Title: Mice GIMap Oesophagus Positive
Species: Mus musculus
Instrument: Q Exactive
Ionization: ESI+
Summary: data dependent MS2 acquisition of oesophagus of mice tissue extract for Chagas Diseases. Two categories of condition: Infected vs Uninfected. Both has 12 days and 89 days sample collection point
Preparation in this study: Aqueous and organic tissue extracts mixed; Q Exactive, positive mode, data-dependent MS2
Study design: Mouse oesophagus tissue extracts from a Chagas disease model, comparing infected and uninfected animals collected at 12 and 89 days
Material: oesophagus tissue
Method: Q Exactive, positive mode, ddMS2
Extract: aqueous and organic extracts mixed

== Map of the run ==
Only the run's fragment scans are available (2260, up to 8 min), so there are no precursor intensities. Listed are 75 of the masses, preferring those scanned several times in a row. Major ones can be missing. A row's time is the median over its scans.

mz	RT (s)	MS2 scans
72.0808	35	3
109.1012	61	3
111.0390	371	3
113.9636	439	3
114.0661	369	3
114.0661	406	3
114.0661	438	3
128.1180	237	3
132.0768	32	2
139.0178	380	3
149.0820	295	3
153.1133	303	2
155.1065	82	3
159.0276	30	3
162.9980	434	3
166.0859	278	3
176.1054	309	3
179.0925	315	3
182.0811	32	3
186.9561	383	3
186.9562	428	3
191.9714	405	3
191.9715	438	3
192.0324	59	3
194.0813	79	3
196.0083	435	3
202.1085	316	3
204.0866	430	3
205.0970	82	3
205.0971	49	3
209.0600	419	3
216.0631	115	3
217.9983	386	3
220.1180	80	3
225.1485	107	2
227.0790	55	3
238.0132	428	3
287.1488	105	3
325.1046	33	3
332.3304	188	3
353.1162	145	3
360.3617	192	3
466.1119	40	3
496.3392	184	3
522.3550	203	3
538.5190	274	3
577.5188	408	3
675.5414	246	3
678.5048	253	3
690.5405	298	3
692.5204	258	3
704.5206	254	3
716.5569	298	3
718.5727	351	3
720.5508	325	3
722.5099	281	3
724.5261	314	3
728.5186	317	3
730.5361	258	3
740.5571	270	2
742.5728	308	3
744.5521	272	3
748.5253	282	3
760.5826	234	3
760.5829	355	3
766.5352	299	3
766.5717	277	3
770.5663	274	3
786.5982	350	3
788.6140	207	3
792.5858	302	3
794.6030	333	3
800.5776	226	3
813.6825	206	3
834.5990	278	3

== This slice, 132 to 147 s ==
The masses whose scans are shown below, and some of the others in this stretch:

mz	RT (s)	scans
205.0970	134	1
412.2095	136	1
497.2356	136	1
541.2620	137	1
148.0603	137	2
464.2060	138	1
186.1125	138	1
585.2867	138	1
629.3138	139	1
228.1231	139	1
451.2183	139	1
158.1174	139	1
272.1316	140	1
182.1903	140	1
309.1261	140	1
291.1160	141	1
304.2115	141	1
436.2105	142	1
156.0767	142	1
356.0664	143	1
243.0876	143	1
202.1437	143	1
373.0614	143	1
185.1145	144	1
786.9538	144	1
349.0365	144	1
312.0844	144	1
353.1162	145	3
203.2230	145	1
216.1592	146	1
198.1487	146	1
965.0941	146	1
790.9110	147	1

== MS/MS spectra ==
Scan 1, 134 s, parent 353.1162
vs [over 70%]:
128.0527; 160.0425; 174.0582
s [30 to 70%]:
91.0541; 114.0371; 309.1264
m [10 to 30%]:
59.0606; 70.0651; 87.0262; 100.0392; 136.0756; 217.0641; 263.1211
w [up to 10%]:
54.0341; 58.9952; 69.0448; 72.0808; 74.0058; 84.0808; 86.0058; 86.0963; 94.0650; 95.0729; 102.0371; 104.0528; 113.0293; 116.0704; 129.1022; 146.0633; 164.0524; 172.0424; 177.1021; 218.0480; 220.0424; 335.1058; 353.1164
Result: Tentatively Benzylpenicilloic acid, CC1(C)SC(C(NC(=O)Cc2ccccc2)C(=O)O)NC1C(=O)O (C16H20N2O5S, [M+H]+). (p = 0.70).
Possible structures for C16H20N2O5S [M+H]+ (probability): Benzylpenicilloic acid, CC1(C)SC(C(NC(=O)Cc2ccccc2)C(=O)O)NC1C(=O)O 70%; CC1(C)C(C(=O)O)N2C(=O)C(NC(=O)Cc3ccccc3)C2[SH]1O 7%; not listed 23%
Peaks: 353.1164 = C16H21N2O5S+ precursor; 335.1058 = C16H19N2O4S+ (loss of H2O); 309.1264 = C15H21N2O3S+ (loss of CO2); 263.1211 = C14H19N2OS+ (loss of C2H2O4); 220.0424 = C11H10NO2S+ (loss of C5H11NO3); 218.0480 = C8H12NO4S+ (loss of C8H9NO); 217.0641 = C8H13N2O3S+ (loss of C8H8O2); 177.1021 = C10H13N2O+ (loss of C6H8O4S); 174.0582 = C7H12NO2S+ (loss of C9H9NO3); 160.0425 = C6H10NO2S+ (loss of C10H11NO3); 146.0633 = C6H12NOS+; 136.0756 = C8H10NO+; 128.0527 = C6H10NS+; 116.0704 = C5H10NO2+; 114.0371 = C5H8NS+; 102.0371 = C4H8NS+; 100.0392 = C4H6NO2+; 91.0541 = C7H7+; 87.0262 = C4H7S+; 74.0058 = C2H4NS+; 70.0651 = C4H8N+; 59.0606 = C2H7N2+; 58.9952 = C2H3S+; 54.0341 = C3H4N+

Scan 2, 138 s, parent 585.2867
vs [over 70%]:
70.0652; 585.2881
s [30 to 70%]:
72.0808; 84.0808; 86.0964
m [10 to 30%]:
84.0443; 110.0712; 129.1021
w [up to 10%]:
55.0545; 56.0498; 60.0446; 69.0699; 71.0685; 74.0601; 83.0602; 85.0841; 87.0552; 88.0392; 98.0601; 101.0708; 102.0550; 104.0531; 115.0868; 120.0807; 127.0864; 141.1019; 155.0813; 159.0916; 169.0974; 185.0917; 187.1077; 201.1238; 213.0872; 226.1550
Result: Small ions: 129.1021 C6H13N2O+, 127.0864 C6H11N2O+, 120.0807 C8H10N+, 110.0712 C5H8N3+, 86.0964 C5H12N+, 84.0808 C5H10N+, 84.0443 C4H6NO+, 72.0808 C4H10N+, 70.0652 C4H8N+, 56.0498 C3H6N+. Often a marker: 110.0712 (histidine immonium), 86.0964 (leucine or isoleucine immonium), 84.0808 (lysine or pipecolate immonium); isomers are possible. No formula scored well. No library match.

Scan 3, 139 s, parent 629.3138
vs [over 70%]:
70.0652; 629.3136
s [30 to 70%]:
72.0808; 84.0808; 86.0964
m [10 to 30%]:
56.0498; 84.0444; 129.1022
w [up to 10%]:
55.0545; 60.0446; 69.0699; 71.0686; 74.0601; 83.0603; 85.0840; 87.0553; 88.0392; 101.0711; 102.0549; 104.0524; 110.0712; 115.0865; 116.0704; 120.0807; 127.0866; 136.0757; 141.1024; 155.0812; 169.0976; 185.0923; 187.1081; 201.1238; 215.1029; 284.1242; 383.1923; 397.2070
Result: Small ions: 129.1022 C6H13N2O+, 127.0866 C6H11N2O+, 120.0807 C8H10N+, 116.0704 C5H10NO2+, 110.0712 C5H8N3+, 102.0549 C4H8NO2+, 86.0964 C5H12N+, 84.0808 C5H10N+, 84.0444 C4H6NO+, 72.0808 C4H10N+, 70.0652 C4H8N+, 56.0498 C3H6N+. Often a marker: 84.0808 (lysine or pipecolate immonium), 84.0444 (glutamate or glutamine fragment), 70.0652 (proline immonium); isomers are possible. Candidate ion formulas, none certain: C27H45N6O11+, score 0.29. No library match.

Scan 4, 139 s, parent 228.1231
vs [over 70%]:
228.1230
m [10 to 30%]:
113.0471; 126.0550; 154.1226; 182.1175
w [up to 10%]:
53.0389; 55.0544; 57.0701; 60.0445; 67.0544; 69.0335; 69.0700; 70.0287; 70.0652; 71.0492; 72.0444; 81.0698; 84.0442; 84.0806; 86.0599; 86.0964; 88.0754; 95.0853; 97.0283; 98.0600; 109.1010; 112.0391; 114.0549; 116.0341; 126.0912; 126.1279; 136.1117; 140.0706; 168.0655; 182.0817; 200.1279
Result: Ion formula C11H18NO4+; adduct and structure open. (p = 0.99).
Peaks: 228.1230 = C11H18NO4+ precursor; 200.1279 = C10H18NO3+ (loss of CO); 182.1175 = C10H16NO2+ (loss of CH2O2); 182.0817 = C9H12NO3+ (loss of C2H6O); 168.0655 = C8H10NO3+ (loss of C3H8O); 154.1226 = C9H16NO+ (loss of C2H2O3); 140.0706 = C7H10NO2+ (loss of C4H8O2); 136.1117 = C9H14N+ (loss of C2H4O4); 126.1279 = C8H16N+ (loss of C3H2O4); 126.0912 = C7H12NO+ (loss of C4H6O3); 126.0550 = C6H8NO2+ (loss of C5H10O2); 116.0341 = C4H6NO3+ (loss of C7H12O); 114.0549 = C5H8NO2+ (loss of C6H10O2); 112.0391 = C5H6NO2+ (loss of C6H12O2); 109.1010 = C8H13+ (loss of C3H5NO4); 98.0600 = C5H8NO+ (loss of C6H10O3); 97.0283 = C5H5O2+ (loss of C6H13NO2); 95.0853 = C7H11+ (loss of C4H7NO4); 88.0754 = C4H10NO+ (loss of C7H8O3); 86.0964 = C5H12N+ (loss of C6H6O4); 86.0599 = C4H8NO+ (loss of C7H10O3); 84.0806 = C5H10N+ (loss of C6H8O4); 84.0442 = C4H6NO+ (loss of C7H12O3); 81.0698 = C6H9+ (loss of C5H9NO4); 72.0444 = C3H6NO+ (loss of C8H12O3); 71.0492 = C4H7O+ (loss of C7H11NO3); 70.0652 = C4H8N+ (loss of C7H10O4); 70.0287 = C3H4NO+ (loss of C8H14O3); 69.0700 = C5H9+ (loss of C6H9NO4); 69.0335 = C4H5O+ (loss of C7H13NO3); 67.0544 = C5H7+ (loss of C6H11NO4); 60.0445 = C2H6NO+ (loss of C9H12O3); 57.0701 = C4H9+ (loss of C7H9NO4); 55.0544 = C4H7+ (loss of C7H11NO4); 53.0389 = C4H5+ (loss of C7H13NO4)

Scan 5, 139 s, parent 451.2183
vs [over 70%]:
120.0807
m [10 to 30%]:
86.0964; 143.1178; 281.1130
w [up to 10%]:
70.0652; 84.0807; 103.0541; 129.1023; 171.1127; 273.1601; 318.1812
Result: Likely formula C21H30N4O7 ([M+H]+, ion C21H31N4O7+). (p = 0.99). Likely class: Polypeptides.
Peaks: 281.1130 = C13H17N2O5+ (loss of C8H14N2O2); 143.1178 = C7H15N2O+; 120.0807 = C8H10N+; 86.0964 = C5H12N+; 70.0652 = C4H8N+

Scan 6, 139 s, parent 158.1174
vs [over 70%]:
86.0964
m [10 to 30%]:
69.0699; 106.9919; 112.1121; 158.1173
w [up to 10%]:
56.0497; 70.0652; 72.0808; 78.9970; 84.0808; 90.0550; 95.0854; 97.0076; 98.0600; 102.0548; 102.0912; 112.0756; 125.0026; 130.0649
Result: Ion formula C8H16NO2+; adduct and structure open. Possibly formed in the source. (p = 1.00).
Peaks: 158.1173 = C8H16NO2+ precursor; 112.1121 = C7H14N+ (loss of CH2O2); 112.0756 = C6H10NO+ (loss of C2H6O); 95.0854 = C7H11+ (loss of CH5NO2); 86.0964 = C5H12N+ (loss of C3H4O2); 70.0652 = C4H8N+ (loss of C4H8O2); 69.0699 = C5H9+ (loss of C3H7NO2); 56.0497 = C3H6N+ (loss of C5H10O2)

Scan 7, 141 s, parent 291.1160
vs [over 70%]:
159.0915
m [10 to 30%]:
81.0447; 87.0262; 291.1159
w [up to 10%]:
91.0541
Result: Best ion formula, uncertain: C15H19N2O2S+. (p = 0.57).
Possible structures for C15H18N2O2S [M+H]+ (probability): benzylpenillamine, CC(C)(S)C(C(=O)O)n1ccnc1Cc1ccccc1 45%; not listed 55%
Peaks: 291.1159 = C15H19N2O2S+ precursor; 159.0915 = C10H11N2+ (loss of C5H8O2S); 91.0541 = C7H7+; 87.0262 = C4H7S+; 81.0447 = C4H5N2+

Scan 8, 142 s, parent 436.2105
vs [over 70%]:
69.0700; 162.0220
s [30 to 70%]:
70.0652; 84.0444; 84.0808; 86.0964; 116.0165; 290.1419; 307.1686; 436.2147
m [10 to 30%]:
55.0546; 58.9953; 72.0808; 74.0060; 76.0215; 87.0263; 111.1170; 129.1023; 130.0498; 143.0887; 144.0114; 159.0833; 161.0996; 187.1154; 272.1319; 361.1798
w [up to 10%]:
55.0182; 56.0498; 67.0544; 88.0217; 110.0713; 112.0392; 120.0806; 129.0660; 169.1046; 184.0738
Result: Likely formula C18H33N3O7S ([M+H]+, ion C18H34N3O7S+). (p = 0.95).
Peaks: 436.2147 = C18H34N3O7S+ precursor; 361.1798 = C16H29N2O5S+ (loss of C2H5NO2); 307.1686 = C13H27N2O4S+ (loss of C5H7NO3); 290.1419 = C13H24NO4S+ (loss of C5H10N2O3); 272.1319 = C13H22NO3S+ (loss of C5H12N2O4); 187.1154 = C10H19OS+; 169.1046 = C10H17S+; 162.0220 = C5H8NO3S+; 161.0996 = C8H17OS+; 159.0833 = C8H15OS+; 144.0114 = C5H6NO2S+; 143.0887 = C8H15S+; 130.0498 = C5H8NO3+; 129.1023 = C6H13N2O+; 129.0660 = C5H9N2O2+; 120.0806 = C8H10N+; 116.0165 = C4H6NOS+; 112.0392 = C5H6NO2+; 111.1170 = C8H15+; 110.0713 = C5H8N3+; 88.0217 = C3H6NS+; 87.0263 = C4H7S+; 86.0964 = C5H12N+; 84.0808 = C5H10N+; 84.0444 = C4H6NO+; 76.0215 = C2H6NS+; 74.0060 = C2H4NS+; 72.0808 = C4H10N+; 70.0652 = C4H8N+; 69.0700 = C5H9+; 67.0544 = C5H7+; 58.9953 = C2H3S+; 56.0498 = C3H6N+; 55.0546 = C4H7+; 55.0182 = C3H3O+

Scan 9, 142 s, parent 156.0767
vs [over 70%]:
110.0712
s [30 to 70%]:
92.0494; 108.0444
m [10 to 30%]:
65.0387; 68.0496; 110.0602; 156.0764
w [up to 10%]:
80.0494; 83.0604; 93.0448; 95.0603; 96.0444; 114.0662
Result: [M+H]+ of C6H9N3O2, probably histidine, NC(Cc1c[nH]cn1)C(=O)O. (p = 0.82).
Possible structures for C6H9N3O2 [M+H]+ (probability): histidine, NC(Cc1c[nH]cn1)C(=O)O 82%; not listed 18%
Peaks: 156.0764 = C6H10N3O2+ precursor; 114.0662 = C4H8N3O+ (loss of C2H2O); 110.0712 = C5H8N3+ histidine immonium; 95.0603 = C5H7N2+ (loss of CH3NO2); 93.0448 = C5H5N2+ (loss of CH5NO2); 83.0604 = C4H7N2+ (piece *Cc1c[nH]cn1); 68.0496 = C4H6N+ (loss of C2H4N2O2); 65.0387 = C5H5+ (loss of CH5N3O2)

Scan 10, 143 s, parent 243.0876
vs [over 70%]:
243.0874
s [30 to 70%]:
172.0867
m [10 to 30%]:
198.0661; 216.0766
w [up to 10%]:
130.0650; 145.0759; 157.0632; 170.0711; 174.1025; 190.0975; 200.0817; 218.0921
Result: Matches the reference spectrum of lumichrome. Formula C12H10N4O2, ion [M+H]+, structure Cc1cc2nc3nc(O)nc(O)c3nc2cc1C.
Peaks: 243.0874 = C12H11N4O2+ precursor; 216.0766 = C11H10N3O2+ (loss of HCN); 200.0817 = C11H10N3O+ (loss of HNCO); 198.0661 = C11H8N3O+ (loss of CH3NO); 172.0867 = C10H10N3+ (loss of C2HNO2); 170.0711 = C10H8N3+ (loss of C2H3NO2); 145.0759 = C9H9N2+ (loss of C3H2N2O2); 130.0650 = C9H8N+ (loss of C3H3N3O2)

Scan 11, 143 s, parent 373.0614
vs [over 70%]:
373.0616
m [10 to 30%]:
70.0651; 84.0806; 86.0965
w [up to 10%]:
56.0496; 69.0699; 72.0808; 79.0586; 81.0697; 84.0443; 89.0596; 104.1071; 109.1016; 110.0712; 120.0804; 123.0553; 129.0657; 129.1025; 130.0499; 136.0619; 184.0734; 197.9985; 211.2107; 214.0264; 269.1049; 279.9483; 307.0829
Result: Likely Penicillin G, CC1(C)SC2C(NC(=O)Cc3ccccc3)C(=O)N2C1C(=O)O or a close isomer (C16H18N2O4S, [M+K]+). This ion alone may not settle the call. (p = 0.72).
Peaks: 373.0616 = C16H18KN2O4S+ precursor; 269.1049 = C14H18KN2O+ (loss of C2O3S); 214.0264 = C10H9KNO2+ (loss of C6H9NO2S); 197.9985 = C6H9KNO2S+ (loss of C10H9NO2); 130.0499 = C5H8NO3+; 129.1025 = C6H13N2O+; 129.0657 = C5H9N2O2+; 123.0553 = C6H7N2O+; 120.0804 = C8H10N+; 109.1016 = C8H13+; 86.0965 = C5H12N+; 84.0806 = C5H10N+; 84.0443 = C4H6NO+; 81.0697 = C6H9+; 72.0808 = C4H10N+; 70.0651 = C4H8N+; 69.0699 = C5H9+; 56.0496 = C3H6N+

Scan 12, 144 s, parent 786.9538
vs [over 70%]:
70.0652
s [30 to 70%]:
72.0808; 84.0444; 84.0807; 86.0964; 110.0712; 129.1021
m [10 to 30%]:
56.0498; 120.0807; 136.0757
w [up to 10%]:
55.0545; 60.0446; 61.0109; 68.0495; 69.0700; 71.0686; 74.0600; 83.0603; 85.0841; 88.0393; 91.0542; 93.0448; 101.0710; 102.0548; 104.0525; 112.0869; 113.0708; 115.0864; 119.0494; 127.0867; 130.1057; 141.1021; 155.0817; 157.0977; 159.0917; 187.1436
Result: Small ions: 136.0757 C8H10NO+, 129.1021 C6H13N2O+, 120.0807 C8H10N+, 110.0712 C5H8N3+, 102.0548 C4H8NO2+, 101.0710 C4H9N2O+, 91.0542 C7H7+, 86.0964 C5H12N+, 84.0807 C5H10N+, 84.0444 C4H6NO+, 83.0603 C4H7N2+, 74.0600 C3H8NO+, 72.0808 C4H10N+, 70.0652 C4H8N+, 60.0446 C2H6NO+, 56.0498 C3H6N+, 55.0545 C4H7+. Often a marker: 136.0757 (tyrosine immonium), 120.0807 (phenylalanine immonium), 110.0712 (histidine immonium); isomers are possible. No formula scored well. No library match.

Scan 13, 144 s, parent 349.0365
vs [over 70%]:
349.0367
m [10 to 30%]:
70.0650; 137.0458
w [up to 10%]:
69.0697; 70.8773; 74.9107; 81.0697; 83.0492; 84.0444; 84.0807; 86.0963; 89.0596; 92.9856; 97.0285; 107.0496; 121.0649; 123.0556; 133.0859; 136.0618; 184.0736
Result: Small ions: 137.0458 C5H5N4O+, 136.0618 C5H6N5+, 133.0859 C6H13O3+, 123.0556 C6H7N2O+, 121.0649 C8H9O+, 107.0496 C7H7O+, 97.0285 C5H5O2+, 89.0596 C4H9O2+, 86.0963 C5H12N+, 84.0807 C5H10N+, 84.0444 C4H6NO+, 83.0492 C5H7O+, 81.0697 C6H9+, 70.0650 C4H8N+, 69.0697 C5H9+. Often a marker: 89.0596 (polyethylene glycol unit), 84.0807 (lysine or pipecolate immonium), 84.0444 (glutamate or glutamine fragment); isomers are possible. Candidate ion formulas, none certain: C10H14N4O6PS+, score 0.20. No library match.

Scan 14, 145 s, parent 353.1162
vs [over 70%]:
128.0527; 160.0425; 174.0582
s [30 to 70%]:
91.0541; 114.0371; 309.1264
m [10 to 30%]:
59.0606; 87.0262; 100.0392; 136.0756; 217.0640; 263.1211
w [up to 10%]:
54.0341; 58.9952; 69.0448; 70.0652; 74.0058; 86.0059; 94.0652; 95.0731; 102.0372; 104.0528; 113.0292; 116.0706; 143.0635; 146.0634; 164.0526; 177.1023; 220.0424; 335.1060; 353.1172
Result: Tentatively Benzylpenicilloic acid, CC1(C)SC(C(NC(=O)Cc2ccccc2)C(=O)O)NC1C(=O)O (C16H20N2O5S, [M+H]+). (p = 0.70).
Possible structures for C16H20N2O5S [M+H]+ (probability): Benzylpenicilloic acid, CC1(C)SC(C(NC(=O)Cc2ccccc2)C(=O)O)NC1C(=O)O 70%; CC1(C)C(C(=O)O)N2C(=O)C(NC(=O)Cc3ccccc3)C2[SH]1O 7%; not listed 23%
Peaks: 353.1172 = C16H21N2O5S+ precursor; 335.1060 = C16H19N2O4S+ (loss of H2O); 309.1264 = C15H21N2O3S+ (loss of CO2); 263.1211 = C14H19N2OS+ (loss of C2H2O4); 220.0424 = C11H10NO2S+ (loss of C5H11NO3); 217.0640 = C8H13N2O3S+ (loss of C8H8O2); 177.1023 = C10H13N2O+ (loss of C6H8O4S); 174.0582 = C7H12NO2S+ (loss of C9H9NO3); 160.0425 = C6H10NO2S+ (loss of C10H11NO3); 146.0634 = C6H12NOS+; 136.0756 = C8H10NO+; 128.0527 = C6H10NS+; 114.0371 = C5H8NS+; 102.0372 = C4H8NS+; 100.0392 = C4H6NO2+; 91.0541 = C7H7+; 87.0262 = C4H7S+; 74.0058 = C2H4NS+; 70.0652 = C4H8N+; 59.0606 = C2H7N2+; 58.9952 = C2H3S+; 54.0341 = C3H4N+

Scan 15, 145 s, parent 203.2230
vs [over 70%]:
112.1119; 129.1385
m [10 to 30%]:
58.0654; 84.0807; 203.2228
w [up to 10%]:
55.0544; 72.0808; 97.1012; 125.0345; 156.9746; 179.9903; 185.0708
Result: Ion formula C10H27N4+; adduct and structure open. (p = 1.00). Likely class: Organonitrogen compounds.
Peaks: 203.2228 = C10H27N4+ precursor; 129.1385 = C7H17N2+ (loss of C3H10N2); 84.0807 = C5H10N+; 72.0808 = C4H10N+ (loss of C6H17N3); 58.0654 = C3H8N+ (loss of C7H19N3)

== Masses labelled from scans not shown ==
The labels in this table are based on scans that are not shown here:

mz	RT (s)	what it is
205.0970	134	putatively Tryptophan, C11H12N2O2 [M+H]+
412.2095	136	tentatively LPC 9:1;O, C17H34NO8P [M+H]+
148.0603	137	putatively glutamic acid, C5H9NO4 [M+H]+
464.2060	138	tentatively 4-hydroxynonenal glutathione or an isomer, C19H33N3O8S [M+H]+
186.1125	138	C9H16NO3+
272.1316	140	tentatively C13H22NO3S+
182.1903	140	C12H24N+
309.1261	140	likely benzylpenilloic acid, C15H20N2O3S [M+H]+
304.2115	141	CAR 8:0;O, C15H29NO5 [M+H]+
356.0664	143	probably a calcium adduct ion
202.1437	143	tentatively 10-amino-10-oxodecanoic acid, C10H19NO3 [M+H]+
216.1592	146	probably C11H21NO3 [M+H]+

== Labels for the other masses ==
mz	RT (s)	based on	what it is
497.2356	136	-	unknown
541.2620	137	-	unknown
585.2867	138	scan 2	unknown
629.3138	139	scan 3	unknown
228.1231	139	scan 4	C11H18NO4+
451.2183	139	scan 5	probably C21H30N4O7 [M+H]+
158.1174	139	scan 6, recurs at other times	C8H16NO2+ (perhaps background, or a peak's tail)
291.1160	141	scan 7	tentatively C15H19N2O2S+
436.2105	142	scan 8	probably C18H33N3O7S [M+H]+
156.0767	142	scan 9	likely histidine, C6H9N3O2 [M+H]+
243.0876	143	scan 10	putatively lumichrome, C12H10N4O2 [M+H]+
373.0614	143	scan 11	likely Penicillin G or an isomer, C16H18N2O4S [M+K]+
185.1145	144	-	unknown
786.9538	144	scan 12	unknown
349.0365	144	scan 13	unknown
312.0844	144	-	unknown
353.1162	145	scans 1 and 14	tentatively Benzylpenicilloic acid, C16H20N2O5S [M+H]+
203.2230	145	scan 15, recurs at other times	C10H27N4+ (perhaps background, or a peak's tail)
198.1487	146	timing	probably [M+H-H2O]+ of the molecule that gives 216.1592 (C11H21NO3)
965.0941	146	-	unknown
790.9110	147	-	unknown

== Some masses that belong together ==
- At 146 s, 2 masses probably come from one molecule, C11H21NO3: 216.1592 [M+H]+ and 198.1487 [M+H-H2O]+.